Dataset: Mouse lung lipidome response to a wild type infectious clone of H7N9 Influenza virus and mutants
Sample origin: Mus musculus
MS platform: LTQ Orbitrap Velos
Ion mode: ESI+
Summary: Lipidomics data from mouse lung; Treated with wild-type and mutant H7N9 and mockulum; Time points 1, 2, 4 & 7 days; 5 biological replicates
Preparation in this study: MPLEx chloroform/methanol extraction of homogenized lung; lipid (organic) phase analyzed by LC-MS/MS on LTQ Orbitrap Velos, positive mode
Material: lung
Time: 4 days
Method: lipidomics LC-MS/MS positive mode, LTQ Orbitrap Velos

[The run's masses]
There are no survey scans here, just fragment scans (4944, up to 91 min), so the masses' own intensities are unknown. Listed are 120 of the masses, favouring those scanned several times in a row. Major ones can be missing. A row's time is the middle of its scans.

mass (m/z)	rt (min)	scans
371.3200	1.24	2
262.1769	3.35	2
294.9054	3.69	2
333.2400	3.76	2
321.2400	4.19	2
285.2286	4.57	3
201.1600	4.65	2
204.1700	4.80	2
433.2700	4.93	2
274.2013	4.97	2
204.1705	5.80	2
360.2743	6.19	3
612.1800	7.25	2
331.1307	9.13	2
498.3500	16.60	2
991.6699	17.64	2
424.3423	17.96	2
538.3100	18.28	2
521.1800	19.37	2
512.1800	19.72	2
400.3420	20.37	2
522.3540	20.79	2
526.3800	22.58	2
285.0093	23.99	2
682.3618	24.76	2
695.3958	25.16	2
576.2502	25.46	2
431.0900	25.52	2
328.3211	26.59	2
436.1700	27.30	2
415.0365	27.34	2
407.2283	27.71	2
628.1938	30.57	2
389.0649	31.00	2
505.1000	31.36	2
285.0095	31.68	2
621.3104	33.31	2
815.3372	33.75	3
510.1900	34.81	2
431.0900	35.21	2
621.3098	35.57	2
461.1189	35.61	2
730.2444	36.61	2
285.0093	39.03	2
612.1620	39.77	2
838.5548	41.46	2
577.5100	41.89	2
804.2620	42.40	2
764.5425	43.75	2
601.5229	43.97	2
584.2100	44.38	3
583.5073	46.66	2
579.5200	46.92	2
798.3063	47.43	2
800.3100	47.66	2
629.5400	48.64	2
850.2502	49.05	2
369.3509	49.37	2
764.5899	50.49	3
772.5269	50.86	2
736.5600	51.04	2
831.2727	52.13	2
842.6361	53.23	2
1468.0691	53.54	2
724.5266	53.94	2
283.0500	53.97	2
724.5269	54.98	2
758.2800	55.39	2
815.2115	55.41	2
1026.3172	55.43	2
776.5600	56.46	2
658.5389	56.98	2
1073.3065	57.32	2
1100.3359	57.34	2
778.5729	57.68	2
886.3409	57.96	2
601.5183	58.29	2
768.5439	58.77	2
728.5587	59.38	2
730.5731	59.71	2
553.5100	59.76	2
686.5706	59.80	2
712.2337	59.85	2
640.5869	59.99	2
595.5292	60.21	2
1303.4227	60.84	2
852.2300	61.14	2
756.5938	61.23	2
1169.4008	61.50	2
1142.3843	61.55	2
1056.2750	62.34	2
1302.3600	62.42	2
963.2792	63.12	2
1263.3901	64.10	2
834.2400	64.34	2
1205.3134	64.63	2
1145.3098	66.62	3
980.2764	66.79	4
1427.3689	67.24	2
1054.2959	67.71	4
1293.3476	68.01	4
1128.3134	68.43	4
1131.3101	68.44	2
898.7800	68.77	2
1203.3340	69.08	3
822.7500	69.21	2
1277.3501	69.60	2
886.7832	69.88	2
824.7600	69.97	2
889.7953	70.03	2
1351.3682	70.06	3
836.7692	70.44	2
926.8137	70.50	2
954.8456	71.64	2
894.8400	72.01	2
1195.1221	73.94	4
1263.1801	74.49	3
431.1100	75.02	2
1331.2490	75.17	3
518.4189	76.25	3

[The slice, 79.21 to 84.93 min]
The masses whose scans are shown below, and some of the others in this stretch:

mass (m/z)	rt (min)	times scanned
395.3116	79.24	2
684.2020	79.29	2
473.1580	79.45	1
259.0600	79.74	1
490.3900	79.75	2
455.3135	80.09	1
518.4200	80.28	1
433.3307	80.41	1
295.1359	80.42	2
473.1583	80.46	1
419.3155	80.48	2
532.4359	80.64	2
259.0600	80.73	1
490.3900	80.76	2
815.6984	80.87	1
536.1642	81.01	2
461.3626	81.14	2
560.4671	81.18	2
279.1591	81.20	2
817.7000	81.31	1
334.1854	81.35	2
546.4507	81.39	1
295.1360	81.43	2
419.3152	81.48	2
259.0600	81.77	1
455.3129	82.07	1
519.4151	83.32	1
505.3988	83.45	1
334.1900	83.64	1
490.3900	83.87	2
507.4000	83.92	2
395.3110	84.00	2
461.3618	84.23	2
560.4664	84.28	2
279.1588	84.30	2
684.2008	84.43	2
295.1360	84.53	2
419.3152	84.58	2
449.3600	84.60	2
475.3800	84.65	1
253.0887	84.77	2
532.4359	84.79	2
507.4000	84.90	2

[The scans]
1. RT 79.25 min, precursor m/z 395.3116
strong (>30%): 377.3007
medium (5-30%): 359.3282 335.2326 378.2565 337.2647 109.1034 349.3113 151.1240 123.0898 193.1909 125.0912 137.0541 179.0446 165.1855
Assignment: Neutral losses: H2O to 377.3007. Formula candidates: C19H43N2O6+, score 0.19. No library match.

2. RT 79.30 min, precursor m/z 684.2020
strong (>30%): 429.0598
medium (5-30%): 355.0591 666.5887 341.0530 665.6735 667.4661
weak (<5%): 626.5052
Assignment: Reads as siloxane background ion. This scan alone may not settle the call.

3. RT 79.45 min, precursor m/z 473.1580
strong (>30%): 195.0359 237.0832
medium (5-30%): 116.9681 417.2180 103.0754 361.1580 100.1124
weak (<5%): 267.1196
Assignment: Low-mass fragments fit 103.0754 C5H11O2+, 100.1124 C6H14N+. Formula: undetermined. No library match.

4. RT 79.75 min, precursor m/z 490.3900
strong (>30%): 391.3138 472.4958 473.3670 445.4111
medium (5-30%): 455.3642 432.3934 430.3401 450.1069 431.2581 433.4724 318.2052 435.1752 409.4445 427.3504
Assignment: Tentative composition C30H52NO4+. This scan alone may not settle the call.

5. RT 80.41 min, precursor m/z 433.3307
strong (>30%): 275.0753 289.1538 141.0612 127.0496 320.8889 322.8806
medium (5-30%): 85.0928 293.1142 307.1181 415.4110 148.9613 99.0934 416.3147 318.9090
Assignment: Tentative composition C27H45O4+. This ion alone may not settle the call. Much of the strong signal is not assigned to this ion.

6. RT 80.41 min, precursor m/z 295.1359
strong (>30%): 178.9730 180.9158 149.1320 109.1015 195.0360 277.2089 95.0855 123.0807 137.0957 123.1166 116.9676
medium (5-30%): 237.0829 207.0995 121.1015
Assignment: Low-mass fragments fit 149.1320 C11H17+, 123.1166 C9H15+, 123.0807 C8H11O+, 121.1015 C9H13+, 109.1015 C8H13+, 95.0855 C7H11+. Formula: undetermined. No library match.

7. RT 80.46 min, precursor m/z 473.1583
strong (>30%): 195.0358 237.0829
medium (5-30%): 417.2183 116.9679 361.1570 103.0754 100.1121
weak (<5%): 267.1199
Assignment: Low-mass fragments fit 103.0754 C5H11O2+, 100.1121 C6H14N+. Formula: undetermined. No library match.

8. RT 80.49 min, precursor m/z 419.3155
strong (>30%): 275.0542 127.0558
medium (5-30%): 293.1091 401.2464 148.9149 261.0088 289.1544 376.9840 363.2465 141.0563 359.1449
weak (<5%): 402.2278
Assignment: Tentative composition C26H43O4+. This scan alone may not settle the call. Much of the strong signal is not assigned to this ion.

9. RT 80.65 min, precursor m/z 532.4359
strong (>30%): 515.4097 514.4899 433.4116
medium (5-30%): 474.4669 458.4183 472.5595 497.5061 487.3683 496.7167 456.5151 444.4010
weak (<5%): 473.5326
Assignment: Tentative composition C33H58NO4+.

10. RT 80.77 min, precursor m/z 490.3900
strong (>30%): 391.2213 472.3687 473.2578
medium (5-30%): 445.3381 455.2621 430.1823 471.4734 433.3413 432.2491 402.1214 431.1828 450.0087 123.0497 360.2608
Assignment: Tentative composition C30H52NO4+. This scan alone may not settle the call. Much of the strong signal is not assigned to this ion.

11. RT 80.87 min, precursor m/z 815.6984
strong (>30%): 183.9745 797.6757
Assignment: Tentative composition C47H96N2O6P+.

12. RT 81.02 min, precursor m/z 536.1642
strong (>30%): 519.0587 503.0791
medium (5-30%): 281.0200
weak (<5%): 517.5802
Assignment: Reads as siloxane background ion. This scan alone may not settle the call.

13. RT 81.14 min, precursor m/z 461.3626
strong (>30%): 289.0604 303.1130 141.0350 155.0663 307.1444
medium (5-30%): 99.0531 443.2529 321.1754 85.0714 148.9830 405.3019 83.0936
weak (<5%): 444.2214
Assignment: Composition C29H49O4+; not identified further. This scan alone may not settle the call. Much of the strong signal is not assigned to this ion.

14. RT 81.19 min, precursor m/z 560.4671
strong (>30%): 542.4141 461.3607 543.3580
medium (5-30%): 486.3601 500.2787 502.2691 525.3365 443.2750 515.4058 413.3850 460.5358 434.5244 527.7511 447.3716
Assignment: Tentative composition C35H62NO4+. This scan alone may not settle the call.

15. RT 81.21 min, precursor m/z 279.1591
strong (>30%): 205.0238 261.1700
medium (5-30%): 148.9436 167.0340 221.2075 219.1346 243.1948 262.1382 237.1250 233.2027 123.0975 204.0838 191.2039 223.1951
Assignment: Composition C16H23O4+; not identified further. This scan alone may not settle the call. Much of the strong signal is not assigned to this ion.

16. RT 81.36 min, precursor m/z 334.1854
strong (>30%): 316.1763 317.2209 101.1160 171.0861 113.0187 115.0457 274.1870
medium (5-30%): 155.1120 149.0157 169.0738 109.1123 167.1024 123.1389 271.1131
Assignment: Neutral losses: H2O to 316.1763. Formula: undetermined. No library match.

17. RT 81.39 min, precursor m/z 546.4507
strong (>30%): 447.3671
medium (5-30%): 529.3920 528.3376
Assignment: Tentative composition C34H60NO4+. This scan alone may not settle the call.

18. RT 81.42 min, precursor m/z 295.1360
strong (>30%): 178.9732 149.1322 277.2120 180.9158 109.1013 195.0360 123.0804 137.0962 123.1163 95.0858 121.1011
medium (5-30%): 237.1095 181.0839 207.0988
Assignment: Low-mass fragments fit 149.1322 C11H17+, 137.0962 C9H13O+, 123.1163 C9H15+, 123.0804 C8H11O+, 121.1011 C9H13+, 109.1013 C8H13+, 95.0858 C7H11+. Formula: undetermined. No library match.

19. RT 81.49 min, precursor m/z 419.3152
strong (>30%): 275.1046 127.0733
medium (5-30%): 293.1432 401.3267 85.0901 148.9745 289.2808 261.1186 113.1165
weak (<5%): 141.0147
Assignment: Composition C26H43O4+; not identified further. This scan alone may not settle the call. Much of the strong signal is not assigned to this ion.

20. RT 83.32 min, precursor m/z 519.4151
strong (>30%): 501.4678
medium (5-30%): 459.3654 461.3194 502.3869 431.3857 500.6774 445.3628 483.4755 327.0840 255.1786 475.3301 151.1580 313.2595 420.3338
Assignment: Tentative composition C31H55N2O4+. This scan alone may not settle the call. Much of the strong signal is not assigned to this ion.

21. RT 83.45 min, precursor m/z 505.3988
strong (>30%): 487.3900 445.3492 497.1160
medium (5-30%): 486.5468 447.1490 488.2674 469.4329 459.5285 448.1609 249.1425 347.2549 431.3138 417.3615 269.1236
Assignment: Tentative composition C30H53N2O4+.

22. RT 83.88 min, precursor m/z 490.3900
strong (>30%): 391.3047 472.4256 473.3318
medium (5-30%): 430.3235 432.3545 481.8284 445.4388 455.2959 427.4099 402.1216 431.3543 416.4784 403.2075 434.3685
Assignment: Tentative composition C30H52NO4+. This scan alone may not settle the call.

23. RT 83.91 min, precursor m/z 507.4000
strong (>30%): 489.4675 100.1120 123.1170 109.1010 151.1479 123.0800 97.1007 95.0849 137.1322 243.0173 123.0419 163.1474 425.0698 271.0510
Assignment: Low-mass fragments fit 163.1474 C12H19+, 151.1479 C11H19+, 137.1322 C10H17+, 123.1170 C9H15+, 109.1010 C8H13+, 100.1120 C6H14N+, 97.1007 C7H13+, 95.0849 C7H11+. Formula: undetermined. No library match.

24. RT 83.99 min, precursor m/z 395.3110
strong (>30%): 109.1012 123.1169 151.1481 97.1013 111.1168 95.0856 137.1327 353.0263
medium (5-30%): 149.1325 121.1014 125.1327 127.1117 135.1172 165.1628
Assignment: Low-mass fragments fit 151.1481 C11H19+, 149.1325 C11H17+, 137.1327 C10H17+, 135.1172 C10H15+, 127.1117 C8H15O+, 125.1327 C9H17+, 123.1169 C9H15+, 121.1014 C9H13+, 111.1168 C8H15+, 109.1012 C8H13+, 97.1013 C7H13+, 95.0856 C7H11+. Formula: undetermined. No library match.

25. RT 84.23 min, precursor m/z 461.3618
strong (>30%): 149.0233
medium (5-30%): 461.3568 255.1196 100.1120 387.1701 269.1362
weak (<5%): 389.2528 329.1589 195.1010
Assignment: Tentative composition C29H49O4+. This spectrum alone may not be enough to confirm it.
Peaks:
149.0233 = C8H5O3+
195.1010 = C11H15O3+

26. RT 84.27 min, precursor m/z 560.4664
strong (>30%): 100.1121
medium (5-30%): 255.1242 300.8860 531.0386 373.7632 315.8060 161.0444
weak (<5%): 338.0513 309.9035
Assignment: Tentative composition C35H62NO4+.
Peaks:
100.1121 = C6H14N+

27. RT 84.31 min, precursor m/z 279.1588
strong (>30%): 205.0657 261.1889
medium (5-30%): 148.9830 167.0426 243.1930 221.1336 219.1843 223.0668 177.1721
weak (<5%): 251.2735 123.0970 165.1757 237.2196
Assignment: Composition C16H23O4+; not identified further. This scan alone may not settle the call. Much of the strong signal is not assigned to this ion.

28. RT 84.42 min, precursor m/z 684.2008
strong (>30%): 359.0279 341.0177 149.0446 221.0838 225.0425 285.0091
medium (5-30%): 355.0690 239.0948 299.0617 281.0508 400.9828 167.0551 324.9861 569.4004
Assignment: Low-mass fragments fit 149.0446 C5H9O5+. Formula: undetermined. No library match.

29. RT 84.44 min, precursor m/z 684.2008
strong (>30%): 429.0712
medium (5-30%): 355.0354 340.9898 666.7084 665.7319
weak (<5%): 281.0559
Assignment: Reads as siloxane background ion. This scan alone may not settle the call.

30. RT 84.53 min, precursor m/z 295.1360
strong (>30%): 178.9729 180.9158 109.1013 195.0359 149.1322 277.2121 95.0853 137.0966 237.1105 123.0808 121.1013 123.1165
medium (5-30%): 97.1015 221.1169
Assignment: Reads as siloxane background ion. This scan alone may not settle the call.

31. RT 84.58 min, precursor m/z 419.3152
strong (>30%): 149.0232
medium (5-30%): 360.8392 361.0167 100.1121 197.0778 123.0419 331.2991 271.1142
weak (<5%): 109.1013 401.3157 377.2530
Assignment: Tentatively Diisononyl phthalate, CC(C)CCCCCCOC(=O)c1ccccc1C(=O)OCCCCCCC(C)C or a related isomer (C26H42O4, [M+H]+).
Possible structures for C26H42O4 [M+H]+ (probability):
0.49 Diisononyl phthalate, CC(C)CCCCCCOC(=O)c1ccccc1C(=O)OCCCCCCC(C)C
0.51 none of these
Peaks:
109.1013 = C8H13+
149.0232 = C8H5O3+
331.2991 = C23H39O+ (C3H4O3 lost)

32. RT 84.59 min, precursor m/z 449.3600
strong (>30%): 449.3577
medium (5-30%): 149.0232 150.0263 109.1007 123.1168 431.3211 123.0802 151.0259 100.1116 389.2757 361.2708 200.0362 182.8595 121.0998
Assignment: Low-mass fragments fit 123.1168 C9H15+, 109.1007 C8H13+, 100.1116 C6H14N+. Formula: undetermined. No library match.

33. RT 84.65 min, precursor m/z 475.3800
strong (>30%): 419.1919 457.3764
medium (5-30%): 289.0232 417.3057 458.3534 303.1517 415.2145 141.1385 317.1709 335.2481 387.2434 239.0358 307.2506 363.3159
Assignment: Neutral losses: NH3 to 458.3534. Low-mass fragments fit 141.1385 C8H17N2+. Formula: undetermined. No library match.

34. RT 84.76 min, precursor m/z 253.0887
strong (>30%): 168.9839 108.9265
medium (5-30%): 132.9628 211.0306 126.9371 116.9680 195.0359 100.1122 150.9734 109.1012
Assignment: Low-mass fragments fit 109.1012 C8H13+. Formula: undetermined. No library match.

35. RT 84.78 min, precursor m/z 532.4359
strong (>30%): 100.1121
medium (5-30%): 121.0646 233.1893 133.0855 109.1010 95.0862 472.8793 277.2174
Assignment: Tentative composition C33H58NO4+. This scan alone may not settle the call.
Peaks:
95.0862 = C7H11+
100.1121 = C6H14N+
109.1010 = C8H13+
121.0646 = C8H9O+
233.1893 = C16H25O+
277.2174 = C18H29O2+

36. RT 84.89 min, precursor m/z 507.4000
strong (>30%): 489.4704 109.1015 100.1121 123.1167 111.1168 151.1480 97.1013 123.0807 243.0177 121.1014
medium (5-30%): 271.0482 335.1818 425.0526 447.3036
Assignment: Low-mass fragments fit 151.1480 C11H19+, 123.1167 C9H15+, 123.0807 C8H11O+, 121.1014 C9H13+, 111.1168 C8H15+, 109.1015 C8H13+, 100.1121 C6H14N+, 97.1013 C7H13+. Formula: undetermined. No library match.

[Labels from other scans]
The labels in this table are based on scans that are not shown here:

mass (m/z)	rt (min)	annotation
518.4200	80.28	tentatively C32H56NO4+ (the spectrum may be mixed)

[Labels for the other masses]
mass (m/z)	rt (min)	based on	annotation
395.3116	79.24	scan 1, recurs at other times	unknown (perhaps background, or a peak's tail)
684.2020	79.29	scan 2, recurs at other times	probably a siloxane background ion (perhaps background, or a peak's tail)
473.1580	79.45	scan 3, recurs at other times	unknown (perhaps background, or a peak's tail)
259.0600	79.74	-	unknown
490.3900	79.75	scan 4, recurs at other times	tentatively C30H52NO4+ (perhaps background, or a peak's tail)
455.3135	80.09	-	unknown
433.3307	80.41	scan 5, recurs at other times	tentatively C27H45O4+ (the spectrum may be mixed) (perhaps background, or a peak's tail)
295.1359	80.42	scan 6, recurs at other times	unknown (perhaps background, or a peak's tail)
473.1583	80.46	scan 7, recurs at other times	unknown (perhaps background, or a peak's tail)
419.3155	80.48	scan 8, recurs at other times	tentatively C26H43O4+ (the spectrum may be mixed) (perhaps background, or a peak's tail)
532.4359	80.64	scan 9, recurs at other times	tentatively C33H58NO4+ (perhaps background, or a peak's tail)
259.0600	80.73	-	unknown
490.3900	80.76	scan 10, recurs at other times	tentatively C30H52NO4+ (the spectrum may be mixed) (perhaps background, or a peak's tail)
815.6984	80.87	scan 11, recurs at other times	tentatively C47H96N2O6P+ (perhaps background, or a peak's tail)
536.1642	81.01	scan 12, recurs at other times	probably a siloxane background ion (perhaps background, or a peak's tail)
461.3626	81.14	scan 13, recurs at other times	probably C29H49O4+ (the spectrum may be mixed) (perhaps background, or a peak's tail)
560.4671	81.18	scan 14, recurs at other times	tentatively C35H62NO4+ (perhaps background, or a peak's tail)
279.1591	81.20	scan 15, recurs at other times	probably C16H23O4+ (the spectrum may be mixed) (perhaps background, or a peak's tail)
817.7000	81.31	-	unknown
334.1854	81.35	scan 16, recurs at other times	unknown (perhaps background, or a peak's tail)
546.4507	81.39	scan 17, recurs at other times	tentatively C34H60NO4+ (perhaps background, or a peak's tail)
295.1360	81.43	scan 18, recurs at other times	unknown (perhaps background, or a peak's tail)
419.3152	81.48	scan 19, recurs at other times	probably C26H43O4+ (the spectrum may be mixed) (perhaps background, or a peak's tail)
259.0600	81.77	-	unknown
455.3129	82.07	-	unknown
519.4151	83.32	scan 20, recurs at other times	tentatively C31H55N2O4+ (the spectrum may be mixed) (perhaps background, or a peak's tail)
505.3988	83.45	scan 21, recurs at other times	tentatively C30H53N2O4+ (perhaps background, or a peak's tail)
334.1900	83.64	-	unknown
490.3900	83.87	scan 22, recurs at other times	tentatively C30H52NO4+ (perhaps background, or a peak's tail)
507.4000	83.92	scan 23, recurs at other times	unknown (perhaps background, or a peak's tail)
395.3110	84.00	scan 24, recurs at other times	unknown (perhaps background, or a peak's tail)
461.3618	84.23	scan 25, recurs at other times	tentatively C29H49O4+ (perhaps background, or a peak's tail)
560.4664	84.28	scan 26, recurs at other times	tentatively C35H62NO4+ (perhaps background, or a peak's tail)
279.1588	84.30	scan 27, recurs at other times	probably C16H23O4+ (the spectrum may be mixed) (perhaps background, or a peak's tail)
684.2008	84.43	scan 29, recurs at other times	probably a siloxane background ion (perhaps background, or a peak's tail)
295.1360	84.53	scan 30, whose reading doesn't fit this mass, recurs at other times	unknown (perhaps background, or a peak's tail)
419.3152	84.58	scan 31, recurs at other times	tentatively Diisononyl phthalate or an isomer, C26H42O4 [M+H]+, usually a lab contaminant (perhaps background, or a peak's tail)
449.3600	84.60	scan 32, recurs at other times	unknown (perhaps background, or a peak's tail)
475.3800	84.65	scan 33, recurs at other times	unknown (perhaps background, or a peak's tail)
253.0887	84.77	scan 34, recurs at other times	unknown (perhaps background, or a peak's tail)
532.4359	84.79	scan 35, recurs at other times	tentatively C33H58NO4+ (perhaps background, or a peak's tail)
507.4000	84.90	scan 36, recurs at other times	unknown (perhaps background, or a peak's tail)